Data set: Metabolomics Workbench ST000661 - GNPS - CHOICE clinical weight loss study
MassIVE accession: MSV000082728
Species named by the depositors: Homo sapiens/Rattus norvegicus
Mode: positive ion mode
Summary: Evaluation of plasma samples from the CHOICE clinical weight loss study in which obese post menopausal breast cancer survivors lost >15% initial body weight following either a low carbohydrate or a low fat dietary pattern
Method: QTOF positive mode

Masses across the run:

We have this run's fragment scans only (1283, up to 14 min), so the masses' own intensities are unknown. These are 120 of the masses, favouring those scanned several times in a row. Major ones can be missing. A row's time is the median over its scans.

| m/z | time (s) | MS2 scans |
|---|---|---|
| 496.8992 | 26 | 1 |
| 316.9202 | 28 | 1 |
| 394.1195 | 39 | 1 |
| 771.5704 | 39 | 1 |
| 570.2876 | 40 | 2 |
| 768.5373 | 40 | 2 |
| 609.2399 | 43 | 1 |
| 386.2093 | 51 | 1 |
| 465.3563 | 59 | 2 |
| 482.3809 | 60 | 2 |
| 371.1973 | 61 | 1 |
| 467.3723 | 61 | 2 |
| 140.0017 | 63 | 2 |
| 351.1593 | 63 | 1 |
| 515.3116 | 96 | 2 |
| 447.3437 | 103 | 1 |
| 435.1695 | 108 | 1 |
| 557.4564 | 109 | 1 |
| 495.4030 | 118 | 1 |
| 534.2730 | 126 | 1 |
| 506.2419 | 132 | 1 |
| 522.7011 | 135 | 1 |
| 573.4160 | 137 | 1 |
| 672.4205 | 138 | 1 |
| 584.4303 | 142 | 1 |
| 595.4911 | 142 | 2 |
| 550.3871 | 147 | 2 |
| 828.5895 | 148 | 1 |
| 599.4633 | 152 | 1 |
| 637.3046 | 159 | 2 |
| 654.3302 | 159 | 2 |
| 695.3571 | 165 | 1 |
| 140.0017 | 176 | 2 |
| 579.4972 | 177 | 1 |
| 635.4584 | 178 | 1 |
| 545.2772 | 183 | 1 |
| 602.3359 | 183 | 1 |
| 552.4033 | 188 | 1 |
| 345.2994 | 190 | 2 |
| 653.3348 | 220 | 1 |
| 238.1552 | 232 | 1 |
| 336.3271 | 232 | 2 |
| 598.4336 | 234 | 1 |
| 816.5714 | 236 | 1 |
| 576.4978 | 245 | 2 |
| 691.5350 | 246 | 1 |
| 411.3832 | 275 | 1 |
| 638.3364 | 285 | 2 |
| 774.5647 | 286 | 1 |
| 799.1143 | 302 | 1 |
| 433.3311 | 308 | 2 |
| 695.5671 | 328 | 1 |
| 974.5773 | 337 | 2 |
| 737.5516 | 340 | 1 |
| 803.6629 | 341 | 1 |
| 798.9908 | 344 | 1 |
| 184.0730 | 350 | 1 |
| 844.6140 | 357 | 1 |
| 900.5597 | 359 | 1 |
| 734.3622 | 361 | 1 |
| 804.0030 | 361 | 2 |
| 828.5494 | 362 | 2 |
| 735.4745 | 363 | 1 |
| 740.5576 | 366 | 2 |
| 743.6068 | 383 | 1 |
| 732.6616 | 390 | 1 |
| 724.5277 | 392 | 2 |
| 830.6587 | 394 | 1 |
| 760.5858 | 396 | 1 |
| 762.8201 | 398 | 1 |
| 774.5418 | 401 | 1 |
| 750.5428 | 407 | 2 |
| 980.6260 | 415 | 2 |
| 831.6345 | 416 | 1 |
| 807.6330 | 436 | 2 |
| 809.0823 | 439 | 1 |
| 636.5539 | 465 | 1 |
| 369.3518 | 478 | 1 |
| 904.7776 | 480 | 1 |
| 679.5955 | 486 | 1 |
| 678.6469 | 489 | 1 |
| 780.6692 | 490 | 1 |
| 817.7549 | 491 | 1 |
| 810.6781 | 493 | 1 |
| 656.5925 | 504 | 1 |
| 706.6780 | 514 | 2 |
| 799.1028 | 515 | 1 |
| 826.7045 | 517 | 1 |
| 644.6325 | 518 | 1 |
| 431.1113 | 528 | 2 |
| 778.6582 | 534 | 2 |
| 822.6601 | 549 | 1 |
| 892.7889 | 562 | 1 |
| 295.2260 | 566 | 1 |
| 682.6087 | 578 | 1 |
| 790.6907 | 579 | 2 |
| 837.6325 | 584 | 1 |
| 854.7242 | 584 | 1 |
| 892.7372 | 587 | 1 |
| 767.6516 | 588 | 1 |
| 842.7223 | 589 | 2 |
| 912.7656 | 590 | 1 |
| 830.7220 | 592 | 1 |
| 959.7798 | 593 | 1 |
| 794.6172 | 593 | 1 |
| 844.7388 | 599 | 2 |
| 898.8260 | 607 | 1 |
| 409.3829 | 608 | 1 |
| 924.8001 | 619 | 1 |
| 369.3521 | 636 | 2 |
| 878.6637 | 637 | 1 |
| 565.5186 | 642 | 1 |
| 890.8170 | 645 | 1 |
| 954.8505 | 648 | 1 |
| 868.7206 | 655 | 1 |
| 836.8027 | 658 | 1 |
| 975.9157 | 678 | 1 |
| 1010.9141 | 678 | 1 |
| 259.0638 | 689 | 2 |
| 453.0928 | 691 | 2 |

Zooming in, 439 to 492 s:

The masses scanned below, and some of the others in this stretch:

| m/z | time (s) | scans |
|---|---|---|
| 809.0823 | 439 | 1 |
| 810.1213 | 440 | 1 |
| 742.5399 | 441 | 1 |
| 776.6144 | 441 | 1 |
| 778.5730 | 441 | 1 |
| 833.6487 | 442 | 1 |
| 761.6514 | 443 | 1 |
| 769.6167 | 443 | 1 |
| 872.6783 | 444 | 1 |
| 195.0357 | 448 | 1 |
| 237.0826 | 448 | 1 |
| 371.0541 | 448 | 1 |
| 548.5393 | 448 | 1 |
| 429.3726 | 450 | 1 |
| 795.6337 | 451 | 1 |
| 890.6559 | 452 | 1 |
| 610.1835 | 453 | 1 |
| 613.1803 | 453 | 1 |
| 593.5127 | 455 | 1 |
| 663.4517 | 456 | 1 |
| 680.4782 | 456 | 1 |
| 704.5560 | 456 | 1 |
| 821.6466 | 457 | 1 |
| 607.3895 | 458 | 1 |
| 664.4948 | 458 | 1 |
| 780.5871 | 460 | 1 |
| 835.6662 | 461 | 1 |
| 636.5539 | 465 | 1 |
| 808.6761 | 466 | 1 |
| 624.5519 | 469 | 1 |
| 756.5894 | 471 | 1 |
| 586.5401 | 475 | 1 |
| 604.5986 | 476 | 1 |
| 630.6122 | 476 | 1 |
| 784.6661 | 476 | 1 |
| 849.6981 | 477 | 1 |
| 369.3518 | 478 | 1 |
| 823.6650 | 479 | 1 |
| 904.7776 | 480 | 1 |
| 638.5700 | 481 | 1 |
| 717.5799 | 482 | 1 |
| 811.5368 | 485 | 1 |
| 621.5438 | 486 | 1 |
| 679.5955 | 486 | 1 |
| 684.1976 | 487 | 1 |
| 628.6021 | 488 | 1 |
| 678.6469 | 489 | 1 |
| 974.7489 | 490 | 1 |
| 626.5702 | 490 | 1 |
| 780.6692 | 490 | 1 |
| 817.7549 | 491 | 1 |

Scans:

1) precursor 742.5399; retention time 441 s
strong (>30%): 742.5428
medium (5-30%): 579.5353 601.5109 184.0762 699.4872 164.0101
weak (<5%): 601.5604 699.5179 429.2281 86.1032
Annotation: Tentatively the lipid PE 34:0 (C39H78NO8P, [M+Na]+).
Fragment ions:
  184.0762 C12H10NO+
  742.5428 C39H78NNaO8P+ precursor

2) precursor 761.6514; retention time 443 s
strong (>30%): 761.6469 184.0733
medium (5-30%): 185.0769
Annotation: [M+H]+ of SM 38:0;O2, C43H89N2O6P (rule-based lipid annotation). Only the total of carbons and double bonds is known.
Fragment ions:
  184.0733 C5H15NO4P+
  761.6469 C43H90N2O6P+ precursor

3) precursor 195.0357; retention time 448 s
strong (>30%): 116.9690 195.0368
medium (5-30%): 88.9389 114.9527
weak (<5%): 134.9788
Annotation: Reads as inorganic or metal-containing ion.

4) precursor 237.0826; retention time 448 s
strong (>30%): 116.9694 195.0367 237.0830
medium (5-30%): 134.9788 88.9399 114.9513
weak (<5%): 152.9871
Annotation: Reads as inorganic or metal-containing ion.

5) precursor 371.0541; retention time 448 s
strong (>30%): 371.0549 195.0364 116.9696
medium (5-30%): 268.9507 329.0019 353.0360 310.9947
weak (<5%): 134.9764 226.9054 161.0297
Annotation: Reads as metal adduct ion.

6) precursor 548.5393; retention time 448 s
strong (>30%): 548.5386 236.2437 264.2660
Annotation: The ion is C36H70NO2+. A better scan would help confirm this.

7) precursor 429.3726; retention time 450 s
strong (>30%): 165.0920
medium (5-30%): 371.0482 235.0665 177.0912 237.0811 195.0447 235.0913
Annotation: C29H49O2+; most likely C29H48O2 as [M+H]+. No structure assigned.
Fragment ions:
  165.0920 C10H13O2+
  177.0912 C11H13O2+
Chance of each structure for C29H48O2 [M+H]+:
  0.25 Cc1c(C)c2c(c(C)c1O)CCC(C)(C=CCC(C)CCCC(C)CCCC(C)C)O2
  0.03 C=C(C)C(CCC(C)CCCC(C)C)CCC1(C)CCc2c(C)c(O)c(C)c(C)c2O1
  0.72 something else

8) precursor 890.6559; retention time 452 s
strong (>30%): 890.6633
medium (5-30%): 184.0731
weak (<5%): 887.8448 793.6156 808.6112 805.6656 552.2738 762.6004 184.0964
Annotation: Ion formula probably C52H93NO8P+. A better scan would help confirm this.
Fragment ions:
  184.0731 C5H15NO4P+
  184.0964 C9H14NO3+
  552.2738 C28H43NO8P+
  793.6156 C47H86O7P+ (C5H7NO lost)
  890.6633 C52H93NO8P+ precursor

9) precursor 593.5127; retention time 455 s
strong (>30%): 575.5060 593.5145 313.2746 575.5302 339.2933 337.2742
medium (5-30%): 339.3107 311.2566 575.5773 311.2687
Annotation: C37H69O5+; most likely C37H68O5 as [M+H]+. No structure assigned. Class: Glycerolipids.
Fragment ions:
  311.2566 C19H35O3+
  313.2746 C19H37O3+
  337.2742 C21H37O3+
  575.5060 C37H67O4+ (H2O lost)
  593.5145 C37H69O5+ precursor

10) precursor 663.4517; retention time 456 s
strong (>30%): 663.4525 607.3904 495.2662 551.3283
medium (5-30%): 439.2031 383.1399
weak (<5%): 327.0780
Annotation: [M+H]+, C42H63O4P, CC(C)(C)c1ccc(OP(=O)(Oc2ccc(C(C)(C)C)cc2C(C)(C)C)Oc2ccc(C(C)(C)C)cc2C(C)(C)C)c(C(C)(C)C)c1, Tris(2,4-di-tert-butylphenyl)phosphate [level 2] A positional isomer or stereoisomer could give the same spectrum.
Fragment ions:
  383.1399 C22H24O4P+
  439.2031 C26H32O4P+
  495.2662 C30H40O4P+ (C12H24 lost)
  551.3283 C34H48O4P+ (C8H16 lost)
  607.3904 C38H56O4P+ (C4H8 lost)
  663.4525 C42H64O4P+ precursor

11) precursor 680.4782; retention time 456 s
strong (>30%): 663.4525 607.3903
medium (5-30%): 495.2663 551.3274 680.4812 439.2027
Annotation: Comes out with scan 10, and together they fit one molecule, C42H63O4P, as [M+H]+ there and [M+NH4]+ here. Likely Tris(2,4-di-tert-butylphenyl)phosphate, CC(C)(C)c1ccc(OP(=O)(Oc2ccc(C(C)(C)C)cc2C(C)(C)C)Oc2ccc(C(C)(C)C)cc2C(C)(C)C)c(C(C)(C)C)c1 (C42H63O4P, [M+NH4]+). Class: Organic phosphoric acids and derivatives.
Fragment ions:
  439.2027 C26H32O4P+
  495.2663 C30H40O4P+ (C12H27N lost)
  551.3274 C34H48O4P+ (C8H19N lost)
  607.3903 C38H56O4P+ (C4H11N lost)
  663.4525 C42H64O4P+ (NH3 lost)
  680.4812 C42H67NO4P+ precursor
Chance of each structure for C42H63O4P [M+NH4]+:
  0.73 Tris(2,4-di-tert-butylphenyl)phosphate, CC(C)(C)c1ccc(OP(=O)(Oc2ccc(C(C)(C)C)cc2C(C)(C)C)Oc2ccc(C(C)(C)C)cc2C(C)(C)C)c(C(C)(C)C)c1
  0.04 tris(3,5-ditert-butylphenyl) phosphate, CC(C)(C)c1cc(OP(=O)(Oc2cc(C(C)(C)C)cc(C(C)(C)C)c2)Oc2cc(C(C)(C)C)cc(C(C)(C)C)c2)cc(C(C)(C)C)c1
  0.23 something else

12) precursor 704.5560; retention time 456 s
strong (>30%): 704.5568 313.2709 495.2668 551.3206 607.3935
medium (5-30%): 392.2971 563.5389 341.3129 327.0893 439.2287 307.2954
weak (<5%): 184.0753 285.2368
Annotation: The ion is C39H79NO7P+. A better scan would help confirm this.

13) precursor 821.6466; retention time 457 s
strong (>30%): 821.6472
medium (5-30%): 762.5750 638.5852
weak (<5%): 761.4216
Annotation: [M+Na]+ of SM 41:2;O2, C46H91N2O6P.
Fragment ions:
  762.5750 C43H82NNaO6P+ (C3H9N lost)
  821.6472 C46H91N2NaO6P+ precursor

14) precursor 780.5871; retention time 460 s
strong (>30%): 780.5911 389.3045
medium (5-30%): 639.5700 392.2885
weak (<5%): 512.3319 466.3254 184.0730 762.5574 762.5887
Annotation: The ion is C45H83NO7P+. Class: Glycerophospholipids.
Fragment ions:
  184.0730 C5H15NO4P+
  389.3045 C25H41O3+
  639.5700 C43H75O3+ (C2H8NO4P lost)
  780.5911 C45H83NO7P+ precursor

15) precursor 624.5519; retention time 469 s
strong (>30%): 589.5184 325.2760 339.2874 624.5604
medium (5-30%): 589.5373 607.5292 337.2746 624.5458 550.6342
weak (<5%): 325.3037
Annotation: C38H74NO5+; most likely C38H70O5 as [M+NH4]+. No structure assigned. Class: Glycerolipids.
Fragment ions:
  325.2760 C20H37O3+
  337.2746 C21H37O3+
  589.5184 C38H69O4+ (H2O + NH3 lost)
  607.5292 C38H71O5+ (NH3 lost)
  624.5604 C38H74NO5+ precursor

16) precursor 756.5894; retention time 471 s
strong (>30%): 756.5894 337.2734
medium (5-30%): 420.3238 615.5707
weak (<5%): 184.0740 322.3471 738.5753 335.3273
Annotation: The ion is C43H83NO7P+. Class: Glycerophospholipids.
Fragment ions:
  184.0740 C5H15NO4P+
  322.3471 C22H44N+
  337.2734 C21H37O3+
  420.3238 C22H47NO4P+
  615.5707 C41H75O3+ (C2H8NO4P lost)
  756.5894 C43H83NO7P+ precursor

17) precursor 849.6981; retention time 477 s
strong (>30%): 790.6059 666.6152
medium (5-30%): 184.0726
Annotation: Ion formula probably C50H93N2O8+. This ion alone may not settle the call.

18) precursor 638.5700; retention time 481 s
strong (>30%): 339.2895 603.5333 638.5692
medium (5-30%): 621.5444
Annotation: C39H76NO5+; most likely C39H72O5 as [M+NH4]+. No structure assigned.
Fragment ions:
  339.2895 C21H39O3+
  603.5333 C39H71O4+ (H2O + NH3 lost)
  621.5444 C39H73O5+ (NH3 lost)
  638.5692 C39H76NO5+ precursor

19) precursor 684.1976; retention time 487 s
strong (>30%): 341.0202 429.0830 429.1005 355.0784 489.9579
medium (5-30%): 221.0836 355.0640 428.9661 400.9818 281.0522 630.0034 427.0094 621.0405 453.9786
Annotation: Reads as siloxane background ion. A better scan would help confirm this.

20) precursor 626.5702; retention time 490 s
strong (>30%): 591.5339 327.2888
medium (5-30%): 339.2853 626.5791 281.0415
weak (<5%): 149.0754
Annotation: C38H76NO5+; most likely C38H72O5 as [M+NH4]+. No structure assigned. Class: Glycerolipids.
Fragment ions:
  327.2888 C20H39O3+
  591.5339 C38H71O4+ (H2O + NH3 lost)
  626.5791 C38H76NO5+ precursor

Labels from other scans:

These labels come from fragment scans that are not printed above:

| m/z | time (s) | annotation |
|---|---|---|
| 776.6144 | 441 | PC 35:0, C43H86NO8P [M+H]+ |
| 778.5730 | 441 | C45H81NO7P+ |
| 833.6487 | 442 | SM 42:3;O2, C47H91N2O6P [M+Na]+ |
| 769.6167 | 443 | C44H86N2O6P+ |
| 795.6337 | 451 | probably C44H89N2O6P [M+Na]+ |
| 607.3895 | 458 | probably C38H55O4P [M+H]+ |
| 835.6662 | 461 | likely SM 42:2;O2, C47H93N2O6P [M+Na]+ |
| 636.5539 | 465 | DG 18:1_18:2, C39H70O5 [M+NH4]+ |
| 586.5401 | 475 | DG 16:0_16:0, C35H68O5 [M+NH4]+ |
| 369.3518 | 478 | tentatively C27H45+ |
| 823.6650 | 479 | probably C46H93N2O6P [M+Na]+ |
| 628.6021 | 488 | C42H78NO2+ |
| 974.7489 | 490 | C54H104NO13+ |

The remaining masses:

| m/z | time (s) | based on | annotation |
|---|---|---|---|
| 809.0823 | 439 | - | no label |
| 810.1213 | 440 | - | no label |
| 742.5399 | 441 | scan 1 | tentatively PE 34:0, C39H78NO8P [M+Na]+ |
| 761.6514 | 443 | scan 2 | SM 38:0;O2, C43H89N2O6P [M+H]+ |
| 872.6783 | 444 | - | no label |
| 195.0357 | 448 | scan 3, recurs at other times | probably an inorganic or metal-containing ion (perhaps background, or a peak's tail) |
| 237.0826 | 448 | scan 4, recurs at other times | probably an inorganic or metal-containing ion (perhaps background, or a peak's tail) |
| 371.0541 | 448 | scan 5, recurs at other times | probably a metal adduct ion (perhaps background, or a peak's tail) |
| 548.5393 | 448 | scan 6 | probably C36H70NO2+ |
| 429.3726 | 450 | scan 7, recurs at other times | probably C29H48O2 [M+H]+ (perhaps background, or a peak's tail) |
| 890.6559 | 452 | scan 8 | tentatively C52H93NO8P+ |
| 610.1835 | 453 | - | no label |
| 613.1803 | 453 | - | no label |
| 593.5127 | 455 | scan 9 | probably C37H68O5 [M+H]+ |
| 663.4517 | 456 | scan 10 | putatively Tris(2,4-di-tert-butylphenyl)phosphate, C42H63O4P [M+H]+, usually a lab contaminant |
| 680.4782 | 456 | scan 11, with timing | probably [M+NH4]+ of the molecule that gives 663.4517 (putatively Tris(2,4-di-tert-butylphenyl)phosphate), usually a lab contaminant |
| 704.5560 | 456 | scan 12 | probably C39H79NO7P+ |
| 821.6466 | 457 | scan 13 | SM 41:2;O2, C46H91N2O6P [M+Na]+ |
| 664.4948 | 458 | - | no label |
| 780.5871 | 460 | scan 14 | C45H83NO7P+ |
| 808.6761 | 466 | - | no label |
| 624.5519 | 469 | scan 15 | probably C38H70O5 [M+NH4]+ |
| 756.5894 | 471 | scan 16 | C43H83NO7P+ |
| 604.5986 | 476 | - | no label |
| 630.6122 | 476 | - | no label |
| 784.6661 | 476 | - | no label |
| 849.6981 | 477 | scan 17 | tentatively C50H93N2O8+ |
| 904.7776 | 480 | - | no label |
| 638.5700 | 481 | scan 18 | probably C39H72O5 [M+NH4]+ |
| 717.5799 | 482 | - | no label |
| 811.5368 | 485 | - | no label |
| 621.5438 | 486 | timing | probably [M+H]+ of the molecule that gives 638.5700 (C39H72O5) |
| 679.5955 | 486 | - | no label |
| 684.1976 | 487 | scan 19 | probably a siloxane background ion |
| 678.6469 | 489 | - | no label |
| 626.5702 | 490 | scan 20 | probably C38H72O5 [M+NH4]+ |
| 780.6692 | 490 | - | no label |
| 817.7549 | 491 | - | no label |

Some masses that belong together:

- At 456 s, 2 masses probably come from one molecule, putatively Tris(2,4-di-tert-butylphenyl)phosphate (C42H63O4P), usually a lab contaminant: 663.4517 [M+H]+ and 680.4782 [M+NH4]+.
- At 481 s, 2 masses probably come from one molecule, C39H72O5: 638.5700 [M+NH4]+ and 621.5438 [M+H]+.